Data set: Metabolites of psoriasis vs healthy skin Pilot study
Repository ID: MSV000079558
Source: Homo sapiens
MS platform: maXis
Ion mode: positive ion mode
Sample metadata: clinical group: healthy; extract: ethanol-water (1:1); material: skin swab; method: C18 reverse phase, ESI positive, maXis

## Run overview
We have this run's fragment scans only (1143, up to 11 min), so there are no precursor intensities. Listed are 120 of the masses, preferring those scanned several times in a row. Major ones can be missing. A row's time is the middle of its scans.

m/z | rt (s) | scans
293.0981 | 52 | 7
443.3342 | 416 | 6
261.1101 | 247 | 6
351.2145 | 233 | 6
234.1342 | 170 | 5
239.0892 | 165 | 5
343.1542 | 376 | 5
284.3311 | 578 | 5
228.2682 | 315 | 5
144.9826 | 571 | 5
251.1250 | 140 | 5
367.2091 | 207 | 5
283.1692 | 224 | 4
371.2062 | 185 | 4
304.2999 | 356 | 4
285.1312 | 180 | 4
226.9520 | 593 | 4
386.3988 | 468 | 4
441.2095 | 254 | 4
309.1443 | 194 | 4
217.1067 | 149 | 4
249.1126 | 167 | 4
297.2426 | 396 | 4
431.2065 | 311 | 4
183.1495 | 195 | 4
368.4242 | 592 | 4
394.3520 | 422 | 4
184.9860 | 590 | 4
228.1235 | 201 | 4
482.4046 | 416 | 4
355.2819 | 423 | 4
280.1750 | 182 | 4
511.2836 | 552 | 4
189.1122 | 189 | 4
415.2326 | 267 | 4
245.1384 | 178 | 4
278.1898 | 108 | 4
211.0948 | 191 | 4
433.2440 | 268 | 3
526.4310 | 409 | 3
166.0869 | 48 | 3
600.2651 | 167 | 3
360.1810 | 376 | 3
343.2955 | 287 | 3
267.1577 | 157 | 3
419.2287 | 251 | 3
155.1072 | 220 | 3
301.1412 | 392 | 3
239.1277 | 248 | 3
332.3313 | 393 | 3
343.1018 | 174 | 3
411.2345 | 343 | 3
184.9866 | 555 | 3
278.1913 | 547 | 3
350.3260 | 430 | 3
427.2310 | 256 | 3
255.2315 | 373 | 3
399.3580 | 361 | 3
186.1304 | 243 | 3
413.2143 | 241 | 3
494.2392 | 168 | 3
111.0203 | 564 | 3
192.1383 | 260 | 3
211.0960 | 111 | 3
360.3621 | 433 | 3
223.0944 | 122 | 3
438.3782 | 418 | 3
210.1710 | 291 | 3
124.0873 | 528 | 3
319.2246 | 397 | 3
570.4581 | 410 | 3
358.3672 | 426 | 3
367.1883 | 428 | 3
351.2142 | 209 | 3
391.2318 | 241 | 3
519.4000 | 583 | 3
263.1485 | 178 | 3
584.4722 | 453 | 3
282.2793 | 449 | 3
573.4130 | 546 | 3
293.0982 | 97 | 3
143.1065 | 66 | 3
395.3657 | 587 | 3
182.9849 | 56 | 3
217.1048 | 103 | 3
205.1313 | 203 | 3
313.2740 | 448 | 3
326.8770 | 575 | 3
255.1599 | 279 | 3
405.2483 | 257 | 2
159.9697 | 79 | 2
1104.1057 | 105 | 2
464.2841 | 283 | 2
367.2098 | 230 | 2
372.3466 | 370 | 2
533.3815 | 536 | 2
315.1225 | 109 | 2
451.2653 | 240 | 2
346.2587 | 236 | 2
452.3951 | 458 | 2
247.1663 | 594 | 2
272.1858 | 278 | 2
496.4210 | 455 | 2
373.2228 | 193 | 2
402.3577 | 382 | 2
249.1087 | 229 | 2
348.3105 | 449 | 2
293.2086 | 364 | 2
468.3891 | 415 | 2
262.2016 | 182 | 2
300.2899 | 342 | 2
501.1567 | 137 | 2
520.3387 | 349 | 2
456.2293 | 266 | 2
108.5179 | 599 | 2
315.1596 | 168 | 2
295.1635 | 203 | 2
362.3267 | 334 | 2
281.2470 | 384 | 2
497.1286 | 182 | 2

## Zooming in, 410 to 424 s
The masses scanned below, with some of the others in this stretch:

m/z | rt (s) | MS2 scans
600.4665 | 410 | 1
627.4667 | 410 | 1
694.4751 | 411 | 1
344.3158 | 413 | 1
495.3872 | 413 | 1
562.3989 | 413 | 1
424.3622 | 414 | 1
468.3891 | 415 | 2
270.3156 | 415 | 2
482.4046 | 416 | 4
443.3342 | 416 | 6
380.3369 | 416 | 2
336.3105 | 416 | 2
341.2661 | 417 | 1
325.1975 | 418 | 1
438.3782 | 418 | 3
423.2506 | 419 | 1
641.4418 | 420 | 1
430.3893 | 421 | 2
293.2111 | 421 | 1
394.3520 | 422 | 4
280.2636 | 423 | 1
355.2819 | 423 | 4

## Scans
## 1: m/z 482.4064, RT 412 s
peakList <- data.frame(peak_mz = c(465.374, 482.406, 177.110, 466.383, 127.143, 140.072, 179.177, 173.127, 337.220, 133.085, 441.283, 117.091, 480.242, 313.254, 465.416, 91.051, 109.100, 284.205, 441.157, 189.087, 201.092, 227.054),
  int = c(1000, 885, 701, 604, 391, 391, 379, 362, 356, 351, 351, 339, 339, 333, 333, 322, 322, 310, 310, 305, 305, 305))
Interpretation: Ion formula probably C25H56NO7+. This scan alone may not settle the call. Much of the strong signal is not assigned to this ion.

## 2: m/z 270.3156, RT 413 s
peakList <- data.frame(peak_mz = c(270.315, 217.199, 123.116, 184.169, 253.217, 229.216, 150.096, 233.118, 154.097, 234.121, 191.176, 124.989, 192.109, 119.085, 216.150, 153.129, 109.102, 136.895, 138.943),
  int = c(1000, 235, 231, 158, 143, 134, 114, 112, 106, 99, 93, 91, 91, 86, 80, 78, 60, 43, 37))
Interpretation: Ion formula probably C18H40N+.

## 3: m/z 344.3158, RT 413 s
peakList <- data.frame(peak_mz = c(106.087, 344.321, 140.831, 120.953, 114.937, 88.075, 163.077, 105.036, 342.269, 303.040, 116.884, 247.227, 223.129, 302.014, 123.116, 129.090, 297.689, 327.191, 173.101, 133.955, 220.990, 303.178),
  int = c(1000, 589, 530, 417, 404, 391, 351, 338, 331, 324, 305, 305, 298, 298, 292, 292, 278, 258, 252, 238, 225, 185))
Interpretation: By mass alone: 123.116 C9H15+, 88.075 C4H10NO+.

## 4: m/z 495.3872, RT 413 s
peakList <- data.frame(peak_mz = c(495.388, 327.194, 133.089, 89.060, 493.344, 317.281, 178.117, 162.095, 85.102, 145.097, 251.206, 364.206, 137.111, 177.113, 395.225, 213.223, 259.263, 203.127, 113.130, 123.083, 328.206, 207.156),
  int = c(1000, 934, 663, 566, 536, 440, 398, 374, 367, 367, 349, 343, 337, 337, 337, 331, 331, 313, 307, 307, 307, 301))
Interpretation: By mass alone: 145.097 C6H13N2O2+, 89.060 C4H9O2+.

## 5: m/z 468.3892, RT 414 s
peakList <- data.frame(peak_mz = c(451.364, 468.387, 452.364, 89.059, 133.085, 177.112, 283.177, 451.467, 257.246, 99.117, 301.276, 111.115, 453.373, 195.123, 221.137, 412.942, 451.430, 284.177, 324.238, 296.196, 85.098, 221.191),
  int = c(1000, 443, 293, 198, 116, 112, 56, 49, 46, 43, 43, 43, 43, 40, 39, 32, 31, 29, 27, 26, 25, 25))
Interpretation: Ion formula probably C24H54NO7+. This scan alone may not settle the call. (p = 0.72).
Ranked candidates for C24H50O7 [M+NH4]+: Hexaethylene glycol monododecyl ether, CCCCCCCCCCCCOCCOCCOCCOCCOCCOCCO (0.24) | other (0.76)
Peaks: 468.387 C24H54NO7+ (precursor) | 451.364 C24H51O7+ | 257.246 C16H33O2+ | 99.117 C7H15+

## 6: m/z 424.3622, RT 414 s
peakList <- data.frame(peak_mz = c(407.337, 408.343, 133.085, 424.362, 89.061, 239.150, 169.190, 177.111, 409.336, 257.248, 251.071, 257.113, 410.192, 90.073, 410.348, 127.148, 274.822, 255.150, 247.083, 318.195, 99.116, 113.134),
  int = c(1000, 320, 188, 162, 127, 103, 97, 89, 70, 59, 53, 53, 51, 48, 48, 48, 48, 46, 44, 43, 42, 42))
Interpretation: [M+NH4]+ of C22H46O6; probably Laureth-5, CCCCCCCCCCCCOCCOCCOCCOCCOCCO or a near isomer. This scan alone may not settle the call. (p = 0.74).
Peaks: 424.362 C22H50NO6+ (precursor) | 407.337 C22H47O6+ | 239.150 C10H23O6+ | 127.148 C9H19+ | 99.116 C7H15+

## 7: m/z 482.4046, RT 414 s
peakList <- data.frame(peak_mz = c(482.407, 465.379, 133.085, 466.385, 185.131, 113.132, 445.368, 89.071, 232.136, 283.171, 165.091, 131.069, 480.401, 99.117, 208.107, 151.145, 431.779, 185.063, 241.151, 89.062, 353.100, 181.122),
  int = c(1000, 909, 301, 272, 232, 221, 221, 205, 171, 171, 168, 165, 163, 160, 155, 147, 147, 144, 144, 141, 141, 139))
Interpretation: Ion formula probably C25H56NO7+. This spectrum alone may not be enough to confirm it.

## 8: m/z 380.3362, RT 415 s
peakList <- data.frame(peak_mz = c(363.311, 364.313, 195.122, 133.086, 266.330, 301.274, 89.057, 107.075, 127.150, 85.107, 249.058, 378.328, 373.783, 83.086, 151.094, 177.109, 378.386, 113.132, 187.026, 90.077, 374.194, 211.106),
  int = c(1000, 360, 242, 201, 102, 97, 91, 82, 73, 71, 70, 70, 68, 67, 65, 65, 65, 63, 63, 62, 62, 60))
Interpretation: [M+NH4]+ of C20H42O5; probably 3,6,9,12-Tetraoxatetracosan-1-ol, CCCCCCCCCCCCOCCOCCOCCOCCO or a near isomer. This scan alone may not settle the call. (p = 0.78).
Peaks: 363.311 C20H43O5+ | 301.274 C18H37O3+ | 195.122 C8H19O5+ | 113.132 C8H17+ | 83.086 C6H11+

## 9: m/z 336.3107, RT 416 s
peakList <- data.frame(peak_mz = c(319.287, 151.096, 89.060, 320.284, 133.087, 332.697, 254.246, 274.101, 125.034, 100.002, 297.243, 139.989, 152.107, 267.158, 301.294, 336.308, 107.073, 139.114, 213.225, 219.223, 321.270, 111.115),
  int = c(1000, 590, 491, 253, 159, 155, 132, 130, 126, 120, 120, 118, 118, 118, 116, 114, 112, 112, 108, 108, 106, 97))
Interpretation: Composition C18H42NO4+; not identified further. This scan alone may not settle the call.

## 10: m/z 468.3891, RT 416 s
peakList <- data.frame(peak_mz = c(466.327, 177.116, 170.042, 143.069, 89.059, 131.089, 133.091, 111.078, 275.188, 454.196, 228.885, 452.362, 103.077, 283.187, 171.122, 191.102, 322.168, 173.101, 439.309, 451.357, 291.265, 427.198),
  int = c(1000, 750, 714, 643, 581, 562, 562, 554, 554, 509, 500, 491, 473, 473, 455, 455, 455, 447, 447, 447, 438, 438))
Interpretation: Ion formula probably C24H54NO7+. This scan alone may not settle the call. Much of the strong signal is not assigned to this ion.

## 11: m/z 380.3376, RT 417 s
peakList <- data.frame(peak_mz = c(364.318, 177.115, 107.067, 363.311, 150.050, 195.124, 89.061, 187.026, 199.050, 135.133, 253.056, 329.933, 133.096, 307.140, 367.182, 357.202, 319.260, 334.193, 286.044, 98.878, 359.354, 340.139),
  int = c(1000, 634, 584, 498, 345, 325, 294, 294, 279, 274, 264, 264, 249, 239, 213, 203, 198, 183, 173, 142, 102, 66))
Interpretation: Ion formula probably C20H46NO5+. Much of the strong signal is not assigned to this ion.

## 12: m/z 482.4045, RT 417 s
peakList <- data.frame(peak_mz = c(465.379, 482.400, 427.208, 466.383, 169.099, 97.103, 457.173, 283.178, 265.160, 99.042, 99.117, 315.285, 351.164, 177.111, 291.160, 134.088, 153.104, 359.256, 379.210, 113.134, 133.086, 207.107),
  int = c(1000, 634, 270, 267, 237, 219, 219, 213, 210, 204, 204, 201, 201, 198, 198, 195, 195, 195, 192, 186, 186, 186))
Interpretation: By mass alone: 133.086 C6H13O3+, 99.117 C7H15+.

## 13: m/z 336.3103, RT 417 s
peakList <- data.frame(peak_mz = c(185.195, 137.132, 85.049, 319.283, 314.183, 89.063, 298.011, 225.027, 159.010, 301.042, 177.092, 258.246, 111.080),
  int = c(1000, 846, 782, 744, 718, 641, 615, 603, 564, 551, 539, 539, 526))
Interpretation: Composition C18H42NO4+; not identified further. This scan alone may not settle the call.

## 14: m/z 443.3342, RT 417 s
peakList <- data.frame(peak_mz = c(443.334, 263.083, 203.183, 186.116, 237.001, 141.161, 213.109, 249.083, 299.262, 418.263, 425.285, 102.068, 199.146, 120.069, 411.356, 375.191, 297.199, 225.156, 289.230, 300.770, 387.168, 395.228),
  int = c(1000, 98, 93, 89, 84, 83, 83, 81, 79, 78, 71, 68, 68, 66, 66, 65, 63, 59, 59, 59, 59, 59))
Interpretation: Ion formula probably C23H48NaO6+. This ion alone may not settle the call.

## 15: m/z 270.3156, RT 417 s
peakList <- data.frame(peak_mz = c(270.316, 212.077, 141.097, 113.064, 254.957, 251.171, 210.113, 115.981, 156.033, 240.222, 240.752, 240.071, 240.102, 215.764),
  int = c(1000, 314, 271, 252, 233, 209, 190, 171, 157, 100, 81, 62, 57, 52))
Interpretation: Ion formula probably C18H40N+. Much of the strong signal is not assigned to this ion.

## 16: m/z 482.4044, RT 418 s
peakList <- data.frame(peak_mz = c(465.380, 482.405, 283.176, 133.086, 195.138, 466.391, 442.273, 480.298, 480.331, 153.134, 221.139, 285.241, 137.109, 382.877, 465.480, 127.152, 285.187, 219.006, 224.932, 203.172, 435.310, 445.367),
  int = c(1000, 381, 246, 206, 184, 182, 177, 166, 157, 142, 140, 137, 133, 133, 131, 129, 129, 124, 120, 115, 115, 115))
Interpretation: Ion formula probably C25H56NO7+. This scan alone may not settle the call.

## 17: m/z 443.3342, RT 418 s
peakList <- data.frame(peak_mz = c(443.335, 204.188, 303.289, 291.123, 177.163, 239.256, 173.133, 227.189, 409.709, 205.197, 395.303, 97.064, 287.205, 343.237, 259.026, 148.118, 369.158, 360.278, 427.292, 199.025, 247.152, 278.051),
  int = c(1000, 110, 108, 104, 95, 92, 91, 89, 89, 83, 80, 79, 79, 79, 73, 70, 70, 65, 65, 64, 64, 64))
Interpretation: Ion formula probably C23H48NaO6+. This ion alone may not settle the call.

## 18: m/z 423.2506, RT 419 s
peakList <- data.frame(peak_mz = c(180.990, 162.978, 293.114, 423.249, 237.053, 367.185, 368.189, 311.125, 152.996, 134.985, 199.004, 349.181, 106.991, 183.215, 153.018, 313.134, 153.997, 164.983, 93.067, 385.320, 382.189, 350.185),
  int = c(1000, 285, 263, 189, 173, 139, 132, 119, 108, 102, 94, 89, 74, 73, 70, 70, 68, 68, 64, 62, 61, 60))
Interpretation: Ion formula probably C20H40O7P+. This ion alone may not settle the call. (p = 0.73).
Peaks: 423.249 C20H40O7P+ (precursor) | 311.125 C12H24O7P+ | 293.114 C12H22O6P+ | 237.053 C8H14O6P+ | 180.990 C4H6O6P+ | 162.978 C4H4O5P+ | 153.018 C7H5O4+ | 134.985 C3H4O4P+

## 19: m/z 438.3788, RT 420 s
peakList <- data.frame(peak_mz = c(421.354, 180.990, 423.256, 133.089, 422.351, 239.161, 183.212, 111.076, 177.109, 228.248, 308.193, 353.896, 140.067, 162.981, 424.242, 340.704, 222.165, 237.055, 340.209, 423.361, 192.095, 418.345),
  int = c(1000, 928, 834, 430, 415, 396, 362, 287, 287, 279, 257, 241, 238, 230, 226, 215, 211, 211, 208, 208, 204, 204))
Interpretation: Ion formula probably C23H52NO6+. This scan alone may not settle the call. Much of the strong signal is not assigned to this ion.

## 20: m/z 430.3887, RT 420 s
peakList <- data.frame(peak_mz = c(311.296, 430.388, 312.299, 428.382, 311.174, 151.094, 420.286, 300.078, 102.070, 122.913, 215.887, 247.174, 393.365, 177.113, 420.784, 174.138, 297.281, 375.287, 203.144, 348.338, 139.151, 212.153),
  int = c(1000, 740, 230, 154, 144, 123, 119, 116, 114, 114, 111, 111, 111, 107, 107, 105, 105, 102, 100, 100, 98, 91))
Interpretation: Ion formula probably C25H52NO4+. This scan alone may not settle the call.

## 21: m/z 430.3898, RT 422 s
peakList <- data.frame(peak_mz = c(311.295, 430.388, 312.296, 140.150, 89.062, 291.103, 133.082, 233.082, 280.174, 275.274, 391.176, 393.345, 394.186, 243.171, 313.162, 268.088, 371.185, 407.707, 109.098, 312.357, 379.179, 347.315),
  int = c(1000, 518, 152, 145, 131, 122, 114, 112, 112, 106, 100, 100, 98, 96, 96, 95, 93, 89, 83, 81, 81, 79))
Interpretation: Ion formula probably C25H52NO4+.

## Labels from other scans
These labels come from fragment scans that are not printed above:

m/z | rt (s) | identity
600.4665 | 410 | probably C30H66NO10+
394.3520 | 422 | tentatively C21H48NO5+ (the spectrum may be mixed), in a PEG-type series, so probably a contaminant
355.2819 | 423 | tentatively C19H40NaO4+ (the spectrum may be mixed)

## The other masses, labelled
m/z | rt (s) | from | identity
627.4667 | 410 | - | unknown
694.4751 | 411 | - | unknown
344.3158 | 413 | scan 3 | unknown
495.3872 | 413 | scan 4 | unknown
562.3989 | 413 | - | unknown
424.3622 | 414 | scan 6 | likely Laureth-5 or an isomer, C22H46O6 [M+NH4]+, usually a lab contaminant
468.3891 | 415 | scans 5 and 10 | tentatively C24H54NO7+, in a PEG-type series, so probably a contaminant
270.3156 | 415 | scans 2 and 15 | tentatively C18H40N+
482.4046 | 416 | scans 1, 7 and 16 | tentatively C25H56NO7+ (the spectrum may be mixed), in a PEG-type series, so probably a contaminant
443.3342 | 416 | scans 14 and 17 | tentatively C23H48NaO6+
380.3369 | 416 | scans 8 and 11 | likely 3,6,9,12-Tetraoxatetracosan-1-ol or an isomer, C20H42O5 [M+NH4]+, usually a lab contaminant
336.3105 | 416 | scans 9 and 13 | probably C18H42NO4+, in a PEG-type series, so probably a contaminant
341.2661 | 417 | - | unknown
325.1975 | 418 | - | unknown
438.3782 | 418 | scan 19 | tentatively C23H52NO6+ (the spectrum may be mixed), in a PEG-type series, so probably a contaminant
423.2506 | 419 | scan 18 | tentatively C20H40O7P+
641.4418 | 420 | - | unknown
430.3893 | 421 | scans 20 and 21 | tentatively C25H52NO4+
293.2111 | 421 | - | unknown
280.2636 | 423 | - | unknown